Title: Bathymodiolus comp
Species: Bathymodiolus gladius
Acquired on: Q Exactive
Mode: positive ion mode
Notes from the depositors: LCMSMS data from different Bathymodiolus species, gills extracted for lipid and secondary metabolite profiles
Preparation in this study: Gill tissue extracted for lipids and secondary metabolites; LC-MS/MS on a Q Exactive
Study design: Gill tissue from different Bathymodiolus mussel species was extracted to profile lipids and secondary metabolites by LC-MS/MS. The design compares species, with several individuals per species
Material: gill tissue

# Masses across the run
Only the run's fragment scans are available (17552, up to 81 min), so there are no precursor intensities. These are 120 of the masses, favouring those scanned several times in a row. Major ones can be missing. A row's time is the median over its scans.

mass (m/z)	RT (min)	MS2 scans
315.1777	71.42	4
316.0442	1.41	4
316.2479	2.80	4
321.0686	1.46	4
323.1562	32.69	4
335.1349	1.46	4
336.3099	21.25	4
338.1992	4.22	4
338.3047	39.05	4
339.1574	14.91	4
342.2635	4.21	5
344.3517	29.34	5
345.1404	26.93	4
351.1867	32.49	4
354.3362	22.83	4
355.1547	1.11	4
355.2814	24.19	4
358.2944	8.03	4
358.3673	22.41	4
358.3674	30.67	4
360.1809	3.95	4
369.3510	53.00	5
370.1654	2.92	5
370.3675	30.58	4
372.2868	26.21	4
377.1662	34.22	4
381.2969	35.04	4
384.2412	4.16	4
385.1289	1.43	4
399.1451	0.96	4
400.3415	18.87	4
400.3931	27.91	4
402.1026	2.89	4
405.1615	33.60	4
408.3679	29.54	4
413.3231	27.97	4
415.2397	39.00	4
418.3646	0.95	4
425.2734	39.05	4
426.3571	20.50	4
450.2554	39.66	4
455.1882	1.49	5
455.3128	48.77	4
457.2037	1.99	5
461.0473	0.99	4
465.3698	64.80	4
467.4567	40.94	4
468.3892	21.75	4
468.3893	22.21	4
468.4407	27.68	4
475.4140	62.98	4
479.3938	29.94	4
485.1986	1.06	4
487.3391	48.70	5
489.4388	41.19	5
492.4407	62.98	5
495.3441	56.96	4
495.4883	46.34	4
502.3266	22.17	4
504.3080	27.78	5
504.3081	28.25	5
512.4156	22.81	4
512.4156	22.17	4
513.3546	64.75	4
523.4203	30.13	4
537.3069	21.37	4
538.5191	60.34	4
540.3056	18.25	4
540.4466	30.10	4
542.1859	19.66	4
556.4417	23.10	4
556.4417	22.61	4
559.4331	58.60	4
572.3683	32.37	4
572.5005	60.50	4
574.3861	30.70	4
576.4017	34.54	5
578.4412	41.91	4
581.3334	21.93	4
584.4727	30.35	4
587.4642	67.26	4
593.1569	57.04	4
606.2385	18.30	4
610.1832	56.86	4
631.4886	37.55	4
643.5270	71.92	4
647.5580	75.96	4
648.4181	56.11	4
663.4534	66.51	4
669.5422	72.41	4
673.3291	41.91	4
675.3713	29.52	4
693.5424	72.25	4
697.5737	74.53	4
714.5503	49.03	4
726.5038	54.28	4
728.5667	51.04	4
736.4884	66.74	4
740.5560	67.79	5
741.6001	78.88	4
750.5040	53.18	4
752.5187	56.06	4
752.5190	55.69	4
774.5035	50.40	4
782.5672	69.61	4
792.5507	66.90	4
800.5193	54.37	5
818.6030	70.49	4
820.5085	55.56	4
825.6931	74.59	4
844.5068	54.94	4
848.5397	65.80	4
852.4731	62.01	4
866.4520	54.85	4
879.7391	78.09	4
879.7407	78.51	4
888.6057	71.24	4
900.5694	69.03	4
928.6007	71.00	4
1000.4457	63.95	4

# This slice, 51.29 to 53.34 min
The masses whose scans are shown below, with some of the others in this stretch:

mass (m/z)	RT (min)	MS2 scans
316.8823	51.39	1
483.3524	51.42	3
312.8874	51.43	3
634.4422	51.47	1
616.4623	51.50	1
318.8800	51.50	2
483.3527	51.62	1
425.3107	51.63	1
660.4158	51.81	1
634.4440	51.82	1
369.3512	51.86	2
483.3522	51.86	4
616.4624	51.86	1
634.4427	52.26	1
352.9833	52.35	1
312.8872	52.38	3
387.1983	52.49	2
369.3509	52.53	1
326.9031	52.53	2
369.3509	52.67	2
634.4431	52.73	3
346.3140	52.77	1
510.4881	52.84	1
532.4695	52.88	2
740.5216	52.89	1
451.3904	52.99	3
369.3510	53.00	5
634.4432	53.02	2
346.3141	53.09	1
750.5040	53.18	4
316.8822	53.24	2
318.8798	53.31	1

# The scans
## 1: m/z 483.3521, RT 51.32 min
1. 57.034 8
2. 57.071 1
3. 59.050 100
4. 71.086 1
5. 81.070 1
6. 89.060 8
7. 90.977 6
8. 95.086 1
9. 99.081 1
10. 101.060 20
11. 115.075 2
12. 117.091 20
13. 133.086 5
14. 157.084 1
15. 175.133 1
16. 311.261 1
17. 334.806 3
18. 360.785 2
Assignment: PPG (8), CC(O)COC(C)COC(C)COC(C)COC(C)COC(C)COC(C)COC(C)CO or a close isomer (C24H50O9, [M+H]+). Estimated probability 0.94.
Peak assignments:
  133.086 C6H13O3+
  117.091 C6H13O2+
  101.060 C5H9O2+
  89.060 C4H9O2+
  59.050 C3H7O+
  57.034 C3H5O+
Structure candidates for C24H50O9 [M+H]+, most likely first:
  PPG (8), CC(O)COC(C)COC(C)COC(C)COC(C)COC(C)COC(C)COC(C)CO: 44%
  other: 56%

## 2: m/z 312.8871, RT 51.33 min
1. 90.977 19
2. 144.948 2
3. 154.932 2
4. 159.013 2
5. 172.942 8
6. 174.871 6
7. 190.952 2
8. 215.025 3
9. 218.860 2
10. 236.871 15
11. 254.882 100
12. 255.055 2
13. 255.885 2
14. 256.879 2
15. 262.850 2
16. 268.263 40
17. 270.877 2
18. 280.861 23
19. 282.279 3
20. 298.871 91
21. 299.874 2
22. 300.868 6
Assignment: Reads as inorganic or metal-containing ion. Estimated probability 0.80.

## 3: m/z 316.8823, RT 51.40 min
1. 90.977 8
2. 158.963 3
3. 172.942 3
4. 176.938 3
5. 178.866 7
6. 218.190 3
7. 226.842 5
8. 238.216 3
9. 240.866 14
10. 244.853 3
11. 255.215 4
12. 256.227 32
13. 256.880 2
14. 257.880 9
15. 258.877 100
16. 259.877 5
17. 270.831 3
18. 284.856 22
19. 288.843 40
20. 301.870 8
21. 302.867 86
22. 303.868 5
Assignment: Reads as inorganic or metal-containing ion. Estimated probability 0.80.

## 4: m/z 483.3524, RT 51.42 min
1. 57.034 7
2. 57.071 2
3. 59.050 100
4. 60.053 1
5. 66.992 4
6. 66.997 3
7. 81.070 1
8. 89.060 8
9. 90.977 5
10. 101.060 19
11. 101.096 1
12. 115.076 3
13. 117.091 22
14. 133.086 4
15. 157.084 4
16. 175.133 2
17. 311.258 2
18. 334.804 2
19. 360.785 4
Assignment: PPG (8), CC(O)COC(C)COC(C)COC(C)COC(C)COC(C)COC(C)COC(C)CO or a close isomer (C24H50O9, [M+H]+). Estimated probability 0.94. Class: Organooxygen compounds.
Peak assignments:
  117.091 C6H13O2+
  101.060 C5H9O2+
  89.060 C4H9O2+
  59.050 C3H7O+
  57.034 C3H5O+
Structure candidates for C24H50O9 [M+H]+, most likely first:
  PPG (8), CC(O)COC(C)COC(C)COC(C)COC(C)COC(C)COC(C)COC(C)CO: 43%
  other: 57%

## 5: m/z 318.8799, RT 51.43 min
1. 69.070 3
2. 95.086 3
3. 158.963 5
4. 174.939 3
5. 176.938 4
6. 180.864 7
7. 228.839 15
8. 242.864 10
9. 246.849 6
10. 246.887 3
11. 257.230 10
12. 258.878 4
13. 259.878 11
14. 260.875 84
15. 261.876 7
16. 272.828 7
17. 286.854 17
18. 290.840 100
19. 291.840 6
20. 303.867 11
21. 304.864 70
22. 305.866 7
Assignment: Reads as inorganic or metal-containing ion. Estimated probability 0.80.

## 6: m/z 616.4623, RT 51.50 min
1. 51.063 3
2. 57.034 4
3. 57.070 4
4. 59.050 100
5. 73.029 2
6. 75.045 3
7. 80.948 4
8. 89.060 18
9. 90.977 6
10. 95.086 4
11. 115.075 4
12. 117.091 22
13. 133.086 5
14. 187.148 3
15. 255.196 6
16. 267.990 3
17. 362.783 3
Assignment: PPG (10), CC(O)COC(C)COC(C)COC(C)COC(C)COC(C)COC(C)COC(C)COC(C)COC(C)CO or a close isomer (C30H62O11, [M+NH4]+). Estimated probability 0.94.
Peak assignments:
  255.196 C15H27O3+
  133.086 C6H13O3+
  117.091 C6H13O2+
  89.060 C4H9O2+
  59.050 C3H7O+
  57.034 C3H5O+
Structure candidates for C30H62O11 [M+NH4]+, most likely first:
  PPG (10), CC(O)COC(C)COC(C)COC(C)COC(C)COC(C)COC(C)COC(C)COC(C)COC(C)CO: 29%
  other: 71%

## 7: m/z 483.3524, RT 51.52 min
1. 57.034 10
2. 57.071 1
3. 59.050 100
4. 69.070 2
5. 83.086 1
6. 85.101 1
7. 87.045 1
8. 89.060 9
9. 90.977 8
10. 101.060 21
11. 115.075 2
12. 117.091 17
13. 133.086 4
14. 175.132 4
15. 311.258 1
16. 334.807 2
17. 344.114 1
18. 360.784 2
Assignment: PPG (8), CC(O)COC(C)COC(C)COC(C)COC(C)COC(C)COC(C)COC(C)CO or a close isomer (C24H50O9, [M+H]+). Estimated probability 0.94.
Peak assignments:
  133.086 C6H13O3+
  117.091 C6H13O2+
  101.060 C5H9O2+
  89.060 C4H9O2+
  59.050 C3H7O+
  57.034 C3H5O+
Structure candidates for C24H50O9 [M+H]+, most likely first:
  PPG (8), CC(O)COC(C)COC(C)COC(C)COC(C)COC(C)COC(C)COC(C)CO: 43%
  other: 57%

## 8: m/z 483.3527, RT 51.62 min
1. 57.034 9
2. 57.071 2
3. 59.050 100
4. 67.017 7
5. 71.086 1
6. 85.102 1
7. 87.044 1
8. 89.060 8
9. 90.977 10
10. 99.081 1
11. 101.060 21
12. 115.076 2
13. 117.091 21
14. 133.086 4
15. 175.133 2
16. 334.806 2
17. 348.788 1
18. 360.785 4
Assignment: PPG (8), CC(O)COC(C)COC(C)COC(C)COC(C)COC(C)COC(C)COC(C)CO or a close isomer (C24H50O9, [M+H]+). Estimated probability 0.94.
Peak assignments:
  133.086 C6H13O3+
  117.091 C6H13O2+
  101.060 C5H9O2+
  89.060 C4H9O2+
  67.017 C4H3O+
  59.050 C3H7O+
  57.034 C3H5O+
Structure candidates for C24H50O9 [M+H]+, most likely first:
  PPG (8), CC(O)COC(C)COC(C)COC(C)COC(C)COC(C)COC(C)COC(C)CO: 43%
  other: 57%

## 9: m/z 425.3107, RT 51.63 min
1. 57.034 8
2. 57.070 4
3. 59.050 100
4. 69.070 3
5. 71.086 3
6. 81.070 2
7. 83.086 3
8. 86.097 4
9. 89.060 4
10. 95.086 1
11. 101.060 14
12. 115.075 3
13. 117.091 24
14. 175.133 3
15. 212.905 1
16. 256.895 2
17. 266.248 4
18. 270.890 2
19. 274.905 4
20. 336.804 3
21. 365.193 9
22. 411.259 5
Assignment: PPG (7), CC(O)COC(C)COC(C)COC(C)COC(C)COC(C)COC(C)CO or a close isomer (C21H44O8, [M+H]+). Estimated probability 0.92.
Peak assignments:
  117.091 C6H13O2+
  101.060 C5H9O2+
  59.050 C3H7O+
  57.034 C3H5O+
Structure candidates for C21H44O8 [M+H]+, most likely first:
  PPG (7), CC(O)COC(C)COC(C)COC(C)COC(C)COC(C)COC(C)CO: 48%
  other: 52%

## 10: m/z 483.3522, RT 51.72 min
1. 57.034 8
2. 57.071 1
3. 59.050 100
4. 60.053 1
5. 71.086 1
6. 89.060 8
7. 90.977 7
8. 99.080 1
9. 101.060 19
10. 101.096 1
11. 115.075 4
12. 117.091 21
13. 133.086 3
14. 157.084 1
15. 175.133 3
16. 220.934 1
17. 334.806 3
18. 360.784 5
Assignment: PPG (8), CC(O)COC(C)COC(C)COC(C)COC(C)COC(C)COC(C)COC(C)CO or a close isomer (C24H50O9, [M+H]+). Estimated probability 0.94.
Peak assignments:
  117.091 C6H13O2+
  115.075 C6H11O2+
  101.060 C5H9O2+
  89.060 C4H9O2+
  59.050 C3H7O+
  57.034 C3H5O+
Structure candidates for C24H50O9 [M+H]+, most likely first:
  PPG (8), CC(O)COC(C)COC(C)COC(C)COC(C)COC(C)COC(C)COC(C)CO: 43%
  other: 57%

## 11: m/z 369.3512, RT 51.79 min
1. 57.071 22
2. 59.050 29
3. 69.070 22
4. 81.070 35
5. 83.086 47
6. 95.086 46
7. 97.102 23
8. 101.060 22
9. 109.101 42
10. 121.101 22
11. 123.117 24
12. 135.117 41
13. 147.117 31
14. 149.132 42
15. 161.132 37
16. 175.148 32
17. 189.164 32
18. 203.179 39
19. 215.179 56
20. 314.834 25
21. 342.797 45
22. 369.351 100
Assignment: The ion is C27H45+. Estimated probability 1.00. Class: Steroids and steroid derivatives.
Peak assignments:
  369.351 C27H45+ precursor
  215.179 C16H23+
  189.164 C14H21+
  175.148 C13H19+
  161.132 C12H17+
  149.132 C11H17+
  147.117 C11H15+
  135.117 C10H15+
  123.117 C9H15+
  121.101 C9H13+
  109.101 C8H13+
  97.102 C7H13+
  95.086 C7H11+
  83.086 C6H11+
  81.070 C6H9+
  69.070 C5H9+
  57.071 C4H9+
Structure candidates, most likely first:
  Cholesterol, CC(C)CCCC(C)C1CCC2C3CC=C4CC(O)CCC4(C)C3CCC12C as [M+H-H2O]+: 12%
  CCCCCCC(C)C1CCC2C3CC=C4CC(O)CCC4(C)C3CCC12C as [M+H-H2O]+: 9%
  5beta-cholestane-3alpha,7alpha-diol, CC(C)CCCC(C)C1CCC2C3C(O)CC4CC(O)CCC4(C)C3CCC12C as [M+H-2H2O]+: 9%
  5-beta-cholestan-3-beta,6-beta-diol, CC(C)CCCC(C)C1CCC2C3CC(O)C4CC(O)CCC4(C)C3CCC12C as [M+H-2H2O]+: 5%
  CC(CCC(C)(C)C)C1CCC2C3CC=C4CC(O)CCC4(C)C3CCC12C as [M+H-H2O]+: 5%
  other: 60%

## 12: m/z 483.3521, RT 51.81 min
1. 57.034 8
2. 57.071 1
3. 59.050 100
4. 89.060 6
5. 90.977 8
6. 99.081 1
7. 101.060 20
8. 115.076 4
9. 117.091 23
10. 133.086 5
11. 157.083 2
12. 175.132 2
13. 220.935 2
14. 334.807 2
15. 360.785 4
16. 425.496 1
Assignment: PPG (8), CC(O)COC(C)COC(C)COC(C)COC(C)COC(C)COC(C)COC(C)CO or a close isomer (C24H50O9, [M+H]+). Estimated probability 0.95.
Peak assignments:
  133.086 C6H13O3+
  117.091 C6H13O2+
  115.076 C6H11O2+
  101.060 C5H9O2+
  89.060 C4H9O2+
  59.050 C3H7O+
  57.034 C3H5O+
Structure candidates for C24H50O9 [M+H]+, most likely first:
  PPG (8), CC(O)COC(C)COC(C)COC(C)COC(C)COC(C)COC(C)COC(C)CO: 44%
  other: 56%

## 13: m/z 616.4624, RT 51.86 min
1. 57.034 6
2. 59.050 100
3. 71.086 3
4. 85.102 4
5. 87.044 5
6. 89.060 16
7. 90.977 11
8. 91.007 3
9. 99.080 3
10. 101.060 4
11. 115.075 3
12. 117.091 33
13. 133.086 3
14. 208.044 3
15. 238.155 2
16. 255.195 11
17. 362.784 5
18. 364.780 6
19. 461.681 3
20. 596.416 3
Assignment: PPG (10), CC(O)COC(C)COC(C)COC(C)COC(C)COC(C)COC(C)COC(C)COC(C)COC(C)CO or a close isomer (C30H62O11, [M+NH4]+). Estimated probability 0.93.
Peak assignments:
  117.091 C6H13O2+
  89.060 C4H9O2+
  87.044 C4H7O2+
  85.102 C6H13+
  59.050 C3H7O+
  57.034 C3H5O+
Structure candidates for C30H62O11 [M+NH4]+, most likely first:
  PPG (10), CC(O)COC(C)COC(C)COC(C)COC(C)COC(C)COC(C)COC(C)COC(C)COC(C)CO: 29%
  other: 71%

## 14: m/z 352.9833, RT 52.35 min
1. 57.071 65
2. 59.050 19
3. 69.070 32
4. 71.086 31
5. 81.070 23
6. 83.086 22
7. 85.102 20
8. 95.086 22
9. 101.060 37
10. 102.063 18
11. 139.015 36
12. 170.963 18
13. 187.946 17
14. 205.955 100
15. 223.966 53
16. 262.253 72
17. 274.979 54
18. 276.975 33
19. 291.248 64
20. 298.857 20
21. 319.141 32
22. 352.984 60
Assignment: Fragments with one fitting formula: 101.060 C5H9O2+, 95.086 C7H11+, 85.102 C6H13+, 83.086 C6H11+, 81.070 C6H9+, 71.086 C5H11+, 69.070 C5H9+, 59.050 C3H7O+.

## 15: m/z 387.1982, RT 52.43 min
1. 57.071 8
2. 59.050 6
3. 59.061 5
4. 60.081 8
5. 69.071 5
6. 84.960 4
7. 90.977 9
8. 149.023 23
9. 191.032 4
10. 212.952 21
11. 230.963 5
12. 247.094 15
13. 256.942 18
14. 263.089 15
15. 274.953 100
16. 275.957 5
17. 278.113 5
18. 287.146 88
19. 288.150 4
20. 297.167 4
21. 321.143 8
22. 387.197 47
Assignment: Fragments with one fitting formula: 60.081 C3H10N+, 59.050 C3H7O+.

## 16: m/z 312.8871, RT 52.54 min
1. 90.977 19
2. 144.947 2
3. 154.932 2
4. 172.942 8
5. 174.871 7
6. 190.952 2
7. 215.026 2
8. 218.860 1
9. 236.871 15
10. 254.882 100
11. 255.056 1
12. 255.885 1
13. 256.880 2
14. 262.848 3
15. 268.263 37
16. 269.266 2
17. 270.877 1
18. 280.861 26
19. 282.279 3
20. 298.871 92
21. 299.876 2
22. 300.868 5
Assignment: Reads as inorganic or metal-containing ion. Estimated probability 0.80.

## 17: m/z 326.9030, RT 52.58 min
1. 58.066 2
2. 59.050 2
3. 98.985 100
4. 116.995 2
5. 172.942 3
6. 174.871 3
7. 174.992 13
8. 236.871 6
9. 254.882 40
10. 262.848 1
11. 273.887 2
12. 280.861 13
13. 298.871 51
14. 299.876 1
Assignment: Reads as inorganic or metal-containing ion. Estimated probability 0.80.

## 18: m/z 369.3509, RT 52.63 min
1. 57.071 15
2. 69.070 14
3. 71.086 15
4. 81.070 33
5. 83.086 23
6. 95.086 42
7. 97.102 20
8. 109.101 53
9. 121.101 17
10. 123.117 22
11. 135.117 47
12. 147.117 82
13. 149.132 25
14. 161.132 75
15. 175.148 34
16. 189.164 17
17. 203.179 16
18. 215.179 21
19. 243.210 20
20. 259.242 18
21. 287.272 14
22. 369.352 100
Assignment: Tentatively 5-beta-cholestan-3-beta,6-beta-diol, CC(C)CCCC(C)C1CCC2C3CC(O)C4CC(O)CCC4(C)C3CCC12C or a related isomer (C27H48O2, [M+H-2H2O]+). Estimated probability 0.68.
Peak assignments:
  369.352 C27H45+ precursor
  259.242 C19H31+
  215.179 C16H23+
  203.179 C15H23+
  189.164 C14H21+
  175.148 C13H19+
  161.132 C12H17+
  149.132 C11H17+
  147.117 C11H15+
  135.117 C10H15+
  123.117 C9H15+
  121.101 C9H13+
  109.101 C8H13+
  97.102 C7H13+
  95.086 C7H11+
  83.086 C6H11+
  81.070 C6H9+
  71.086 C5H11+
  69.070 C5H9+
  57.071 C4H9+

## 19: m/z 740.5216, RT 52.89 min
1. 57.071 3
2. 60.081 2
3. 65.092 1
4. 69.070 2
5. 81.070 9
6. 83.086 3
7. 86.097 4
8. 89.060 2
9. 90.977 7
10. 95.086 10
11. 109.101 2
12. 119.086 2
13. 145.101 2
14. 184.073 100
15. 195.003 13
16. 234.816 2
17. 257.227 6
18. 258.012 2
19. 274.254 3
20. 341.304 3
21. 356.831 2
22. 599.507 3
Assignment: The ion is C41H75NO8P+. Estimated probability 0.98.
Peak assignments:
  257.227 C19H29+
  184.073 C5H15NO4P+
  95.086 C7H11+
  81.070 C6H9+

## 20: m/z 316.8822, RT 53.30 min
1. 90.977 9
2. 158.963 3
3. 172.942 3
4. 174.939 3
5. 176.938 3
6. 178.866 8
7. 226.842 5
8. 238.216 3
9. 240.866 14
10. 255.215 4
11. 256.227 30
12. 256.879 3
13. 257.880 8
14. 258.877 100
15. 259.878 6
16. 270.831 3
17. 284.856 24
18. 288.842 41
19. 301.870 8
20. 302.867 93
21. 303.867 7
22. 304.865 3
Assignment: Reads as inorganic or metal-containing ion. Estimated probability 0.80.

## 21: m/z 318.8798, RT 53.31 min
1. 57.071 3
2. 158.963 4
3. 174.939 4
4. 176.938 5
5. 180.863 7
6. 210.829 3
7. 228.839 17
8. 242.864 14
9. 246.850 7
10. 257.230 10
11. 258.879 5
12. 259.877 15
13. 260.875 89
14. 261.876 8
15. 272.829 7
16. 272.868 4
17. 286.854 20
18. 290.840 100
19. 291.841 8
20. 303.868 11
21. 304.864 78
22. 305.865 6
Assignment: Reads as inorganic or metal-containing ion. Estimated probability 0.80.

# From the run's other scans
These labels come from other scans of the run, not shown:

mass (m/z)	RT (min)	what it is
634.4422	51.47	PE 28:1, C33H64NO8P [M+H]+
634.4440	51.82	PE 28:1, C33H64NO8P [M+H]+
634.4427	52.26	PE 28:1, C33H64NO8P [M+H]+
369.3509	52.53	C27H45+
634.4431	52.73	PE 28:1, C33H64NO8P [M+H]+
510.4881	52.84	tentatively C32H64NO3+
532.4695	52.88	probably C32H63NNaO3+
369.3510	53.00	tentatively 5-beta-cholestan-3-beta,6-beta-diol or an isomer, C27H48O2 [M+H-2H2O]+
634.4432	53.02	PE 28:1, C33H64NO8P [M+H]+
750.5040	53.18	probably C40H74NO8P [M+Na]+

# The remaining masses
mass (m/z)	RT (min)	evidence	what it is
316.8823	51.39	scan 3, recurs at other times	probably an inorganic or metal-containing ion (perhaps background, or a peak's tail)
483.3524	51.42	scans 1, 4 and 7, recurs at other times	PPG (8) or an isomer, C24H50O9 [M+H]+, usually a lab contaminant (perhaps background, or a peak's tail)
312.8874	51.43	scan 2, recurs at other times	probably an inorganic or metal-containing ion (perhaps background, or a peak's tail)
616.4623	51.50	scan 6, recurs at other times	PPG (10) or an isomer, C30H62O11 [M+NH4]+, usually a lab contaminant (perhaps background, or a peak's tail)
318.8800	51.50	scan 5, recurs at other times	probably an inorganic or metal-containing ion (perhaps background, or a peak's tail)
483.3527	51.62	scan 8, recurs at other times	PPG (8) or an isomer, C24H50O9 [M+H]+, usually a lab contaminant (perhaps background, or a peak's tail)
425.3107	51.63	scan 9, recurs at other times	PPG (7) or an isomer, C21H44O8 [M+H]+, usually a lab contaminant (perhaps background, or a peak's tail)
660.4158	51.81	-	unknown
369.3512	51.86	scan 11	C27H45+
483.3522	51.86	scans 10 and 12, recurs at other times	PPG (8) or an isomer, C24H50O9 [M+H]+, usually a lab contaminant (perhaps background, or a peak's tail)
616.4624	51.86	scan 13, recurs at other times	PPG (10) or an isomer, C30H62O11 [M+NH4]+, usually a lab contaminant (perhaps background, or a peak's tail)
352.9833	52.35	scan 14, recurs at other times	unknown (perhaps background, or a peak's tail)
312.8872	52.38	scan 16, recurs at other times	probably an inorganic or metal-containing ion (perhaps background, or a peak's tail)
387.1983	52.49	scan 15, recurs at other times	unknown (perhaps background, or a peak's tail)
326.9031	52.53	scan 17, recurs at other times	probably an inorganic or metal-containing ion (perhaps background, or a peak's tail)
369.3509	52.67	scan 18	tentatively 5-beta-cholestan-3-beta,6-beta-diol or an isomer, C27H48O2 [M+H-2H2O]+
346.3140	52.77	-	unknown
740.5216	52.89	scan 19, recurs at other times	C41H75NO8P+ (perhaps background, or a peak's tail)
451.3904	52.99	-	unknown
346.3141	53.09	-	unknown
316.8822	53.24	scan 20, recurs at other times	probably an inorganic or metal-containing ion (perhaps background, or a peak's tail)
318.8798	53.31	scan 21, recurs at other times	probably an inorganic or metal-containing ion (perhaps background, or a peak's tail)